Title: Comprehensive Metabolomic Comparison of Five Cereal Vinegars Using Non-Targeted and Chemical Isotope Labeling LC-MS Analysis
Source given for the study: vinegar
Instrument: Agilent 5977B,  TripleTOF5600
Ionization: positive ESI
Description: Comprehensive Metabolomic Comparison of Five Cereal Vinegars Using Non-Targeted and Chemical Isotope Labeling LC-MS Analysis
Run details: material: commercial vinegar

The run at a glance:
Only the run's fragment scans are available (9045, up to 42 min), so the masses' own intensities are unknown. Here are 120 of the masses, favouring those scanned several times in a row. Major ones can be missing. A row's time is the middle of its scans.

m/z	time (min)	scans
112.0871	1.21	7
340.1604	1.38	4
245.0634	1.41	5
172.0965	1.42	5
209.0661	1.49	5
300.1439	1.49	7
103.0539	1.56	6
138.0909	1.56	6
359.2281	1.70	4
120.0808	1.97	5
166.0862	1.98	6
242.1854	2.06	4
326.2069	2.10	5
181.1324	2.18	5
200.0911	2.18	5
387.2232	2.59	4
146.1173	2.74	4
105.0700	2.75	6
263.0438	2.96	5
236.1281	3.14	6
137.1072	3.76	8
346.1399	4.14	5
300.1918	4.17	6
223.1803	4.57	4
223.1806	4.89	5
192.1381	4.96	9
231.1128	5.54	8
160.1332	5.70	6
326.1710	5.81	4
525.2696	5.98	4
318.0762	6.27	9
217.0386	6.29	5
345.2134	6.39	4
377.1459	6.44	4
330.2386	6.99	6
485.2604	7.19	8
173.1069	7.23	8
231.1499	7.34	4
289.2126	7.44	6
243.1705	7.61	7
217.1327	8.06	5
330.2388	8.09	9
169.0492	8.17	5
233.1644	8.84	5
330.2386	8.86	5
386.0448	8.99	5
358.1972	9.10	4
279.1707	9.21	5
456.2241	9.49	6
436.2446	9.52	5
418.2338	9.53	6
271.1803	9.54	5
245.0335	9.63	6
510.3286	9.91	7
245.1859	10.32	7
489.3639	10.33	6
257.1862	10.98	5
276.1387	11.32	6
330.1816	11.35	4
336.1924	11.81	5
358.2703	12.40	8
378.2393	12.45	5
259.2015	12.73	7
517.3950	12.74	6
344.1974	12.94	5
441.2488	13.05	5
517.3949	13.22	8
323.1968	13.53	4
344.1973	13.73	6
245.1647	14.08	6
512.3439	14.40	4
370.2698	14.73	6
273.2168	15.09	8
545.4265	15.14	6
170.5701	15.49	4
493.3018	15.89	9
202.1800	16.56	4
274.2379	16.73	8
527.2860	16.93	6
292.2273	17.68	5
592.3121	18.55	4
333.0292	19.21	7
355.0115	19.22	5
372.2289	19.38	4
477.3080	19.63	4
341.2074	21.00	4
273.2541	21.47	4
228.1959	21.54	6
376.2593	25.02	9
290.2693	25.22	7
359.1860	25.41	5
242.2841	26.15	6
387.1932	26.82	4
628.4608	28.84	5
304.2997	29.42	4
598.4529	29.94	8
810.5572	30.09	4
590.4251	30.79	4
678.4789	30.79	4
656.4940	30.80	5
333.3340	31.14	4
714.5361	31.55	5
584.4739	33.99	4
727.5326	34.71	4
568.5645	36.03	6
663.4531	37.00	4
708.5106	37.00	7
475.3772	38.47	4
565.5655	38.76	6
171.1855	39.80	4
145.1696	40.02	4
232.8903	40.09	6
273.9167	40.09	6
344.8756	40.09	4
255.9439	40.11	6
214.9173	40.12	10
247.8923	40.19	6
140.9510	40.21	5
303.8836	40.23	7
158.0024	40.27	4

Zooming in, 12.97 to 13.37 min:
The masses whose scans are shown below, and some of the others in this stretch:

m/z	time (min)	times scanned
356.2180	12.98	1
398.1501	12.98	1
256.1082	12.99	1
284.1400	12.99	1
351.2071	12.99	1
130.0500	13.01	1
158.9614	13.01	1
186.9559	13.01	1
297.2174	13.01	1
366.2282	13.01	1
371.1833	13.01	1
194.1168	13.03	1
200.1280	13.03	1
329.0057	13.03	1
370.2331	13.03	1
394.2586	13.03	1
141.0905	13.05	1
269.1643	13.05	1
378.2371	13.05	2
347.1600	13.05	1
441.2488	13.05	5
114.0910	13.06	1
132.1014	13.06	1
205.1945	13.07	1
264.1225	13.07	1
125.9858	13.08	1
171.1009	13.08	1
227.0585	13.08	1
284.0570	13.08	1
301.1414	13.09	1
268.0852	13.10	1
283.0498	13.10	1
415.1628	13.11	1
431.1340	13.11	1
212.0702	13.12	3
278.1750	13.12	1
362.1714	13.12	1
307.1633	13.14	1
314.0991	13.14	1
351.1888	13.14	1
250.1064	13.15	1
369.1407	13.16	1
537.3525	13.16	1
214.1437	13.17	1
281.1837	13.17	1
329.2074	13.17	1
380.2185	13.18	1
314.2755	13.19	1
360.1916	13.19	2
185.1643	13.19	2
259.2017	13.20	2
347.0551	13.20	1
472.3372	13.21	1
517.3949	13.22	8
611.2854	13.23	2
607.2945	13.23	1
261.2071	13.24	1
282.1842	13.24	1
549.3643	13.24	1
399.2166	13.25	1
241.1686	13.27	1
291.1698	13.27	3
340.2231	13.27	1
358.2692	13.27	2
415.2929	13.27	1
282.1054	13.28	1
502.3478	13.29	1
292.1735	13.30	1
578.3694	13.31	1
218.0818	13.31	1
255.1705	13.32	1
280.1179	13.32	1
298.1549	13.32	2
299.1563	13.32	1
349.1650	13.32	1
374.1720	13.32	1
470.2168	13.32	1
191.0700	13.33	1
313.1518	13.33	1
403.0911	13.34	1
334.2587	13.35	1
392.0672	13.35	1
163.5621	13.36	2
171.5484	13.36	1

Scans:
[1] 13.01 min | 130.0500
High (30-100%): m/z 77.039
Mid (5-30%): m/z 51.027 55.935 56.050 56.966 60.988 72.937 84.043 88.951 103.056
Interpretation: Precursor loses C2H2O3 to 56.050. Composition C5H8NO3+; not identified further. Much of the strong signal is not assigned to this ion.

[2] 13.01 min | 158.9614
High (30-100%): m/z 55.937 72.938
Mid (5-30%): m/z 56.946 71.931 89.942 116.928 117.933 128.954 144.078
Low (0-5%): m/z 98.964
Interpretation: Reads as salt cluster ion.

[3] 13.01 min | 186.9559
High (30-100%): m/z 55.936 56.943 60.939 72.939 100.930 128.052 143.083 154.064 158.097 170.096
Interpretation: No confident match or formula.

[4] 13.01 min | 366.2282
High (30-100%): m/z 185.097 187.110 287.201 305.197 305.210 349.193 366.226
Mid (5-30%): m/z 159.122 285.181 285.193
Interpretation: Peaks explained: 305.210 C19H29O3+, 287.201 C19H27O2+, 185.097 C13H13O+. Tentative composition C20H32NO5+.

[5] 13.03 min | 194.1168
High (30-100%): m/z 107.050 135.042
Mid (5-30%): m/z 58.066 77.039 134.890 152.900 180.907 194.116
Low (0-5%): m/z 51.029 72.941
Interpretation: Tentative composition C11H16NO2+. This spectrum alone may not be enough to confirm it.

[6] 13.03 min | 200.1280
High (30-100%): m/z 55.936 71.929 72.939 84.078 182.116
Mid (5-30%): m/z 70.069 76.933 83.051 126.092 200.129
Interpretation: Ion C10H18NO3+, likely [M+H]+ of C10H17NO3; structure open. Much of the strong signal is not assigned to this ion.

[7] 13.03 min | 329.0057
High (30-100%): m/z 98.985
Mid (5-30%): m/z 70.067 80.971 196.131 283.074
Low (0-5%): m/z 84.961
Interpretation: Ranked ion formulas (unconfirmed): C12H10O9P+ 0.13.

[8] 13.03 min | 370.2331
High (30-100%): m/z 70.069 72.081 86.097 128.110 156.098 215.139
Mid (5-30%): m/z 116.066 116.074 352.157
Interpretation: Tentative composition C18H32N3O5+. This ion alone may not settle the call.

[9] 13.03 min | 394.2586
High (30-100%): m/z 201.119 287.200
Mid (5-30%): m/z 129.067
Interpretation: Composition C22H36NO5+; not identified further.

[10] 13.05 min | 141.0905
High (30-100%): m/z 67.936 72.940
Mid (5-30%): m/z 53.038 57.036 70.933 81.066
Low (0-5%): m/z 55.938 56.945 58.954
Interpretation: Ion C8H13O2+, likely [M+H]+ of C8H12O2; structure open. Much of the strong signal is not assigned to this ion.

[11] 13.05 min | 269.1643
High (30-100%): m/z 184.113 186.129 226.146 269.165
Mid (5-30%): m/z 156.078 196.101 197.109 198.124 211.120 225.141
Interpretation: Ranked ion formulas (unconfirmed): C17H21N2O+ 0.82. If right, neutral C17H20N2O, [M+H]+.

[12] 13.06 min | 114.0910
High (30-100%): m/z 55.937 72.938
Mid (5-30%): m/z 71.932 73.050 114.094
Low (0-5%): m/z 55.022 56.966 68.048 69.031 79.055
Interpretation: Composition C6H12NO+; not identified further. This ion alone may not settle the call. Much of the strong signal is not assigned to this ion.

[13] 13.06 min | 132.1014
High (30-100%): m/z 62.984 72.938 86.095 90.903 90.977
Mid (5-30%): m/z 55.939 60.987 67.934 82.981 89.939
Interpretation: Precursor loses CH2O2 to 86.095. Composition C6H14NO2+; not identified further. Much of the strong signal is not assigned to this ion.

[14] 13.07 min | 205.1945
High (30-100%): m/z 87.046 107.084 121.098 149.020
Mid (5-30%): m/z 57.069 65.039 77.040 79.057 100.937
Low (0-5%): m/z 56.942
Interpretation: Tentative composition C15H25+. This spectrum alone may not be enough to confirm it. Much of the strong signal is not assigned to this ion.

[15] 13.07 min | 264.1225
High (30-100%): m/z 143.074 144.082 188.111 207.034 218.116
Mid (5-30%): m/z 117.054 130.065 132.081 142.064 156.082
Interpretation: Assigned product ions: 156.082 C11H10N+, 144.082 C10H10N+, 117.054 C5H9O3+. Ion C14H18NO4+, likely [M+H]+ of C14H17NO4; structure open.

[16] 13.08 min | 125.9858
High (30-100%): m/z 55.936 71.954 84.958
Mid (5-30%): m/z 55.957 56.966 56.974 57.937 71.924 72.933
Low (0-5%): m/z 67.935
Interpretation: Reads as inorganic or metal-containing ion.

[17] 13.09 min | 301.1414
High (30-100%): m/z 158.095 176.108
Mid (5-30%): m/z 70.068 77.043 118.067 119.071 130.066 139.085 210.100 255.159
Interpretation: By mass alone: 130.066 C9H8N+.

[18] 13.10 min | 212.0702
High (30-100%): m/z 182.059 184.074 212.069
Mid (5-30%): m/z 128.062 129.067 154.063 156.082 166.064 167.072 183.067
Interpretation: Precursor loses CH2O to 182.059. By mass alone: 156.082 C11H10N+.

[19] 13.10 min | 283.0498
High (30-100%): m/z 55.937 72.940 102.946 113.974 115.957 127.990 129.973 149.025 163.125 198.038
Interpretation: Tentative composition C18H7N2O2+. May be an in-source fragment. Much of the strong signal is not assigned to this ion.

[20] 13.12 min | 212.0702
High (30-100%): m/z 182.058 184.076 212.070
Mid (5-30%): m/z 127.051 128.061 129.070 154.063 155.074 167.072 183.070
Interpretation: Precursor loses CO to 184.076. By mass alone: 129.070 C10H9+.

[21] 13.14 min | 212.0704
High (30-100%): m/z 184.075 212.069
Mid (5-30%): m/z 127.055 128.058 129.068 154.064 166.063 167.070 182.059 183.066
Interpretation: Precursor loses CO to 184.075. By mass alone: 127.055 C10H7+.

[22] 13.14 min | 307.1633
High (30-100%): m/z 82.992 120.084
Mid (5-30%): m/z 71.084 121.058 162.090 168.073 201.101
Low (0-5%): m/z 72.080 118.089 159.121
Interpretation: Tentatively acetyl-phenylalanylvaline, CC(=O)NC(Cc1ccccc1)C(=O)NC(C(=O)O)C(C)C or a related isomer (C16H22N2O4, [M+H]+). Much of the strong signal is not assigned to this ion.

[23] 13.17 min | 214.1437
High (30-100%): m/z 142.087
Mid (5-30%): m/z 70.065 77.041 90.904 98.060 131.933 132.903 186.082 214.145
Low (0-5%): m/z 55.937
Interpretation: Peaks explained: 142.087 C7H12NO2+, 98.060 C5H8NO+, 70.065 C4H8N+. Ion C11H20NO3+, likely [M+H]+ of C11H19NO3; structure open.
Candidates for C11H19NO3 [M+H]+, with the chance of each: 4-methyl-6-(2-oxobutyl)piperidine-2-carboxylic acid, CCC(=O)CC1CC(C)CC(C(=O)O)N1: 11%; something else: 89%

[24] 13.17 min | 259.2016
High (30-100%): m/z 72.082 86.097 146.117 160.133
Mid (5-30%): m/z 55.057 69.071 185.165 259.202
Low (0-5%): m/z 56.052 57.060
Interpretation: Assigned product ions: 185.165 C10H21N2O+, 160.133 C8H18NO2+, 146.117 C7H16NO2+, 86.097 C5H12N+. Ion C13H27N2O3+, likely [M+H]+ of C13H26N2O3; structure open. Class: Carboxylic acids and derivatives.
Candidates for C13H26N2O3 [M+H]+, with the chance of each: CCOC(=O)C(NC(=O)C(N)C(C)CC)C(C)C (in silico): 17%; something else: 83%

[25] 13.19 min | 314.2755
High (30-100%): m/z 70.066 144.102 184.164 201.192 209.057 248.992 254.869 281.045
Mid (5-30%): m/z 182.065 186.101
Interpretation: By mass alone: 70.066 C4H8N+.

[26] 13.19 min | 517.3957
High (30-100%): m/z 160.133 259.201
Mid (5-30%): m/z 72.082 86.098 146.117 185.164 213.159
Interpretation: Elutes with scan 24, and together they fit one molecule, C13H26N2O3, as [M+H]+ there and [2M+H]+ here. The ion is then C26H53N4O6+.

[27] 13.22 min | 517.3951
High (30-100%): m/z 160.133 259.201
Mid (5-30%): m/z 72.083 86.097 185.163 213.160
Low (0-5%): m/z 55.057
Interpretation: Appears at about the same time as scan 24, and the two masses fit one molecule, C13H26N2O3, as [M+H]+ there and [2M+H]+ here. That would make the ion C26H53N4O6+.

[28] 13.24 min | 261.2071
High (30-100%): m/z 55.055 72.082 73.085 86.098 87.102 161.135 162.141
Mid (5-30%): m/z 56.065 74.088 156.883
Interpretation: By mass alone: 72.082 C4H10N+, 55.055 C4H7+.

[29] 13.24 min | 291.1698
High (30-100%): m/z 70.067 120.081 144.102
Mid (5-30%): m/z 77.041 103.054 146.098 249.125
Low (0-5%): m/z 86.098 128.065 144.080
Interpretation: Tentative composition C16H23N2O3+. This ion alone may not settle the call.

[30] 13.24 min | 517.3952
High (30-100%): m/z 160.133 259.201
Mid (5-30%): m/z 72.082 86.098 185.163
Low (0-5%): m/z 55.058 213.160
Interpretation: Appears at about the same time as scan 24, and the two masses fit one molecule, C13H26N2O3, as [M+H]+ there and [2M+H]+ here. That would make the ion C26H53N4O6+.

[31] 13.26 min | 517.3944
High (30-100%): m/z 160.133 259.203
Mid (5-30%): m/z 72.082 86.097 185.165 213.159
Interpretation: Appears at about the same time as scan 24, and the two masses fit one molecule, C13H26N2O3, as [M+H]+ there and [2M+H]+ here. That would make the ion C26H53N4O6+.

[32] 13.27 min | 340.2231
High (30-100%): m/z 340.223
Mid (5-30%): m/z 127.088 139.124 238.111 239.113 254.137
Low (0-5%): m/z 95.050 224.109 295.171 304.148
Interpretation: By mass alone: 127.088 C6H11N2O+, 95.050 C6H7O+.

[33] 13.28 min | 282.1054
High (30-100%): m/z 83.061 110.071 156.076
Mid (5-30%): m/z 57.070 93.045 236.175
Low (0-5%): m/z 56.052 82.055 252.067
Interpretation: By mass alone: 110.071 C5H8N3+, 93.045 C5H5N2+, 83.061 C4H7N2+, 57.070 C4H9+.

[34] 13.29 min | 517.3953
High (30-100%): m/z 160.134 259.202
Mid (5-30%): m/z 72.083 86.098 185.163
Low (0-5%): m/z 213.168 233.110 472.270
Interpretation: Comes out with scan 24, and together they fit one molecule, C13H26N2O3, as [M+H]+ there and [2M+H]+ here. The ion is then C26H53N4O6+.

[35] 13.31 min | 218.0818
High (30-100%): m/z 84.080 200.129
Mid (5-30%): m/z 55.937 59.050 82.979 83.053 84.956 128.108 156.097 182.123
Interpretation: By mass alone: 59.050 C3H7O+.

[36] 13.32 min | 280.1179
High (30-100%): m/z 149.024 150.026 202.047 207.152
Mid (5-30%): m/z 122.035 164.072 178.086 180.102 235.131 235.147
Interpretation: Ion C14H18NO5+, likely [M+H]+ of C14H17NO5; structure open. Much of the strong signal is not assigned to this ion.

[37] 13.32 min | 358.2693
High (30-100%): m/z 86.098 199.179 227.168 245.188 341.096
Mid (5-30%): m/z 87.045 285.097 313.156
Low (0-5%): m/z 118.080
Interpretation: Composition C18H36N3O4+; not identified further. A better scan would help confirm this.

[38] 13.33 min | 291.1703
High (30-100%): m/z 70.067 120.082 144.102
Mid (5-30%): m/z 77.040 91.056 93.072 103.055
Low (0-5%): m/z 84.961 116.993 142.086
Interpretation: By mass alone: 120.082 C8H10N+, 103.055 C8H7+.

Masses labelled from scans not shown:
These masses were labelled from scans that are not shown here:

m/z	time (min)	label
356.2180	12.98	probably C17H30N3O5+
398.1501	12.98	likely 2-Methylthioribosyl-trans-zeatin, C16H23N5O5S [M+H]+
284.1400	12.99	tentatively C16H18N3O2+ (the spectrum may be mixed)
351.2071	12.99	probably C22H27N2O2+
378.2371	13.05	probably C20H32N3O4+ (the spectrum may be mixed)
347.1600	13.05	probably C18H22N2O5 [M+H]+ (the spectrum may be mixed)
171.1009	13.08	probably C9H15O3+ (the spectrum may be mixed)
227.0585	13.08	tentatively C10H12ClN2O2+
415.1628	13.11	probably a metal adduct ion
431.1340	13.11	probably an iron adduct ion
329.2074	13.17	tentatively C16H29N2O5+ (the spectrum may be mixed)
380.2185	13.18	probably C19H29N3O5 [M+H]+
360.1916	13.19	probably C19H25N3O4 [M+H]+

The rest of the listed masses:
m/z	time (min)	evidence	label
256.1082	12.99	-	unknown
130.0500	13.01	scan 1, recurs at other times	probably C5H8NO3+ (the spectrum may be mixed) (perhaps background, or a peak's tail)
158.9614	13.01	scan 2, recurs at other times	probably a salt cluster ion (perhaps background, or a peak's tail)
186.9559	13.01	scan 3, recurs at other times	unknown (perhaps background, or a peak's tail)
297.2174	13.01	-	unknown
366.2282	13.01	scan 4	tentatively C20H32NO5+
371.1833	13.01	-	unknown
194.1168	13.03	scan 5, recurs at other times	tentatively C11H16NO2+ (perhaps background, or a peak's tail)
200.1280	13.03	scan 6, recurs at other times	probably C10H17NO3 [M+H]+ (the spectrum may be mixed) (perhaps background, or a peak's tail)
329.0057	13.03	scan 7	unknown
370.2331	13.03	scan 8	tentatively C18H32N3O5+
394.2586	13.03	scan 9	probably C22H36NO5+
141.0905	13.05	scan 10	probably C8H12O2 [M+H]+ (the spectrum may be mixed)
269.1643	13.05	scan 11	unknown
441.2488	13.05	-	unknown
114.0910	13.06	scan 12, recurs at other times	probably C6H12NO+ (the spectrum may be mixed) (perhaps background, or a peak's tail)
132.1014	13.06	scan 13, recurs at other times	probably C6H14NO2+ (the spectrum may be mixed) (perhaps background, or a peak's tail)
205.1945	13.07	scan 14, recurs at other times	tentatively C15H25+ (the spectrum may be mixed) (perhaps background, or a peak's tail)
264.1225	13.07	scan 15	probably C14H17NO4 [M+H]+
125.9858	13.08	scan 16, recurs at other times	probably an inorganic or metal-containing ion (perhaps background, or a peak's tail)
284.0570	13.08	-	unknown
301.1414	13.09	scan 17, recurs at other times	unknown (perhaps background, or a peak's tail)
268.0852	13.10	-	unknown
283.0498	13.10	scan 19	tentatively C18H7N2O2+ (the spectrum may be mixed)
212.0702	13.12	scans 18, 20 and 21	unknown
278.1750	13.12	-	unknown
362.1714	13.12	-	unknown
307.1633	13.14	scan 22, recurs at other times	tentatively acetyl-phenylalanylvaline or an isomer, C16H22N2O4 [M+H]+ (the spectrum may be mixed) (perhaps background, or a peak's tail)
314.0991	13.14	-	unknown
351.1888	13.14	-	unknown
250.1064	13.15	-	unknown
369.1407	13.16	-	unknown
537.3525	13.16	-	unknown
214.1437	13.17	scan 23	probably C11H19NO3 [M+H]+
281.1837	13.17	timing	probably [M+Na]+ of the molecule that gives 259.2017 (C13H26N2O3)
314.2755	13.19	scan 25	unknown
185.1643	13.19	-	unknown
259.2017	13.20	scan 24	probably C13H26N2O3 [M+H]+
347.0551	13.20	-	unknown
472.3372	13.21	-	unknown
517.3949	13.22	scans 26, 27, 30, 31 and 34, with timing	probably [2M+H]+ of the molecule that gives 259.2017 (C13H26N2O3)
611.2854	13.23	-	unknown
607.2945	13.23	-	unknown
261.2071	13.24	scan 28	unknown
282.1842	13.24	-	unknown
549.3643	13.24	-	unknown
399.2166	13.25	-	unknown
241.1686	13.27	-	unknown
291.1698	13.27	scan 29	tentatively C16H23N2O3+
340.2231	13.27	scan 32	unknown
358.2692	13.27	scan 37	probably C18H36N3O4+
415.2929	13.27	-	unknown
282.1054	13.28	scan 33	unknown
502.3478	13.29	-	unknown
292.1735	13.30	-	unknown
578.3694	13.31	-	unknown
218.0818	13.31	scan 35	unknown
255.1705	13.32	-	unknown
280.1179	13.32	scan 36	probably C14H17NO5 [M+H]+ (the spectrum may be mixed)
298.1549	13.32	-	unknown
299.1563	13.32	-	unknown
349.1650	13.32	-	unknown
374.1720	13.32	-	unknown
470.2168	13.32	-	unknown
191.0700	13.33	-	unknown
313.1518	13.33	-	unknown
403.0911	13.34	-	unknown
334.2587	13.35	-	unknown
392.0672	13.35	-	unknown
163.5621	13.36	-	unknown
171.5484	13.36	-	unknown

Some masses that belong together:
- At 13.20 min, 3 masses probably come from one molecule, C13H26N2O3: 259.2017 [M+H]+, 281.1837 [M+Na]+ and 517.3949 [2M+H]+.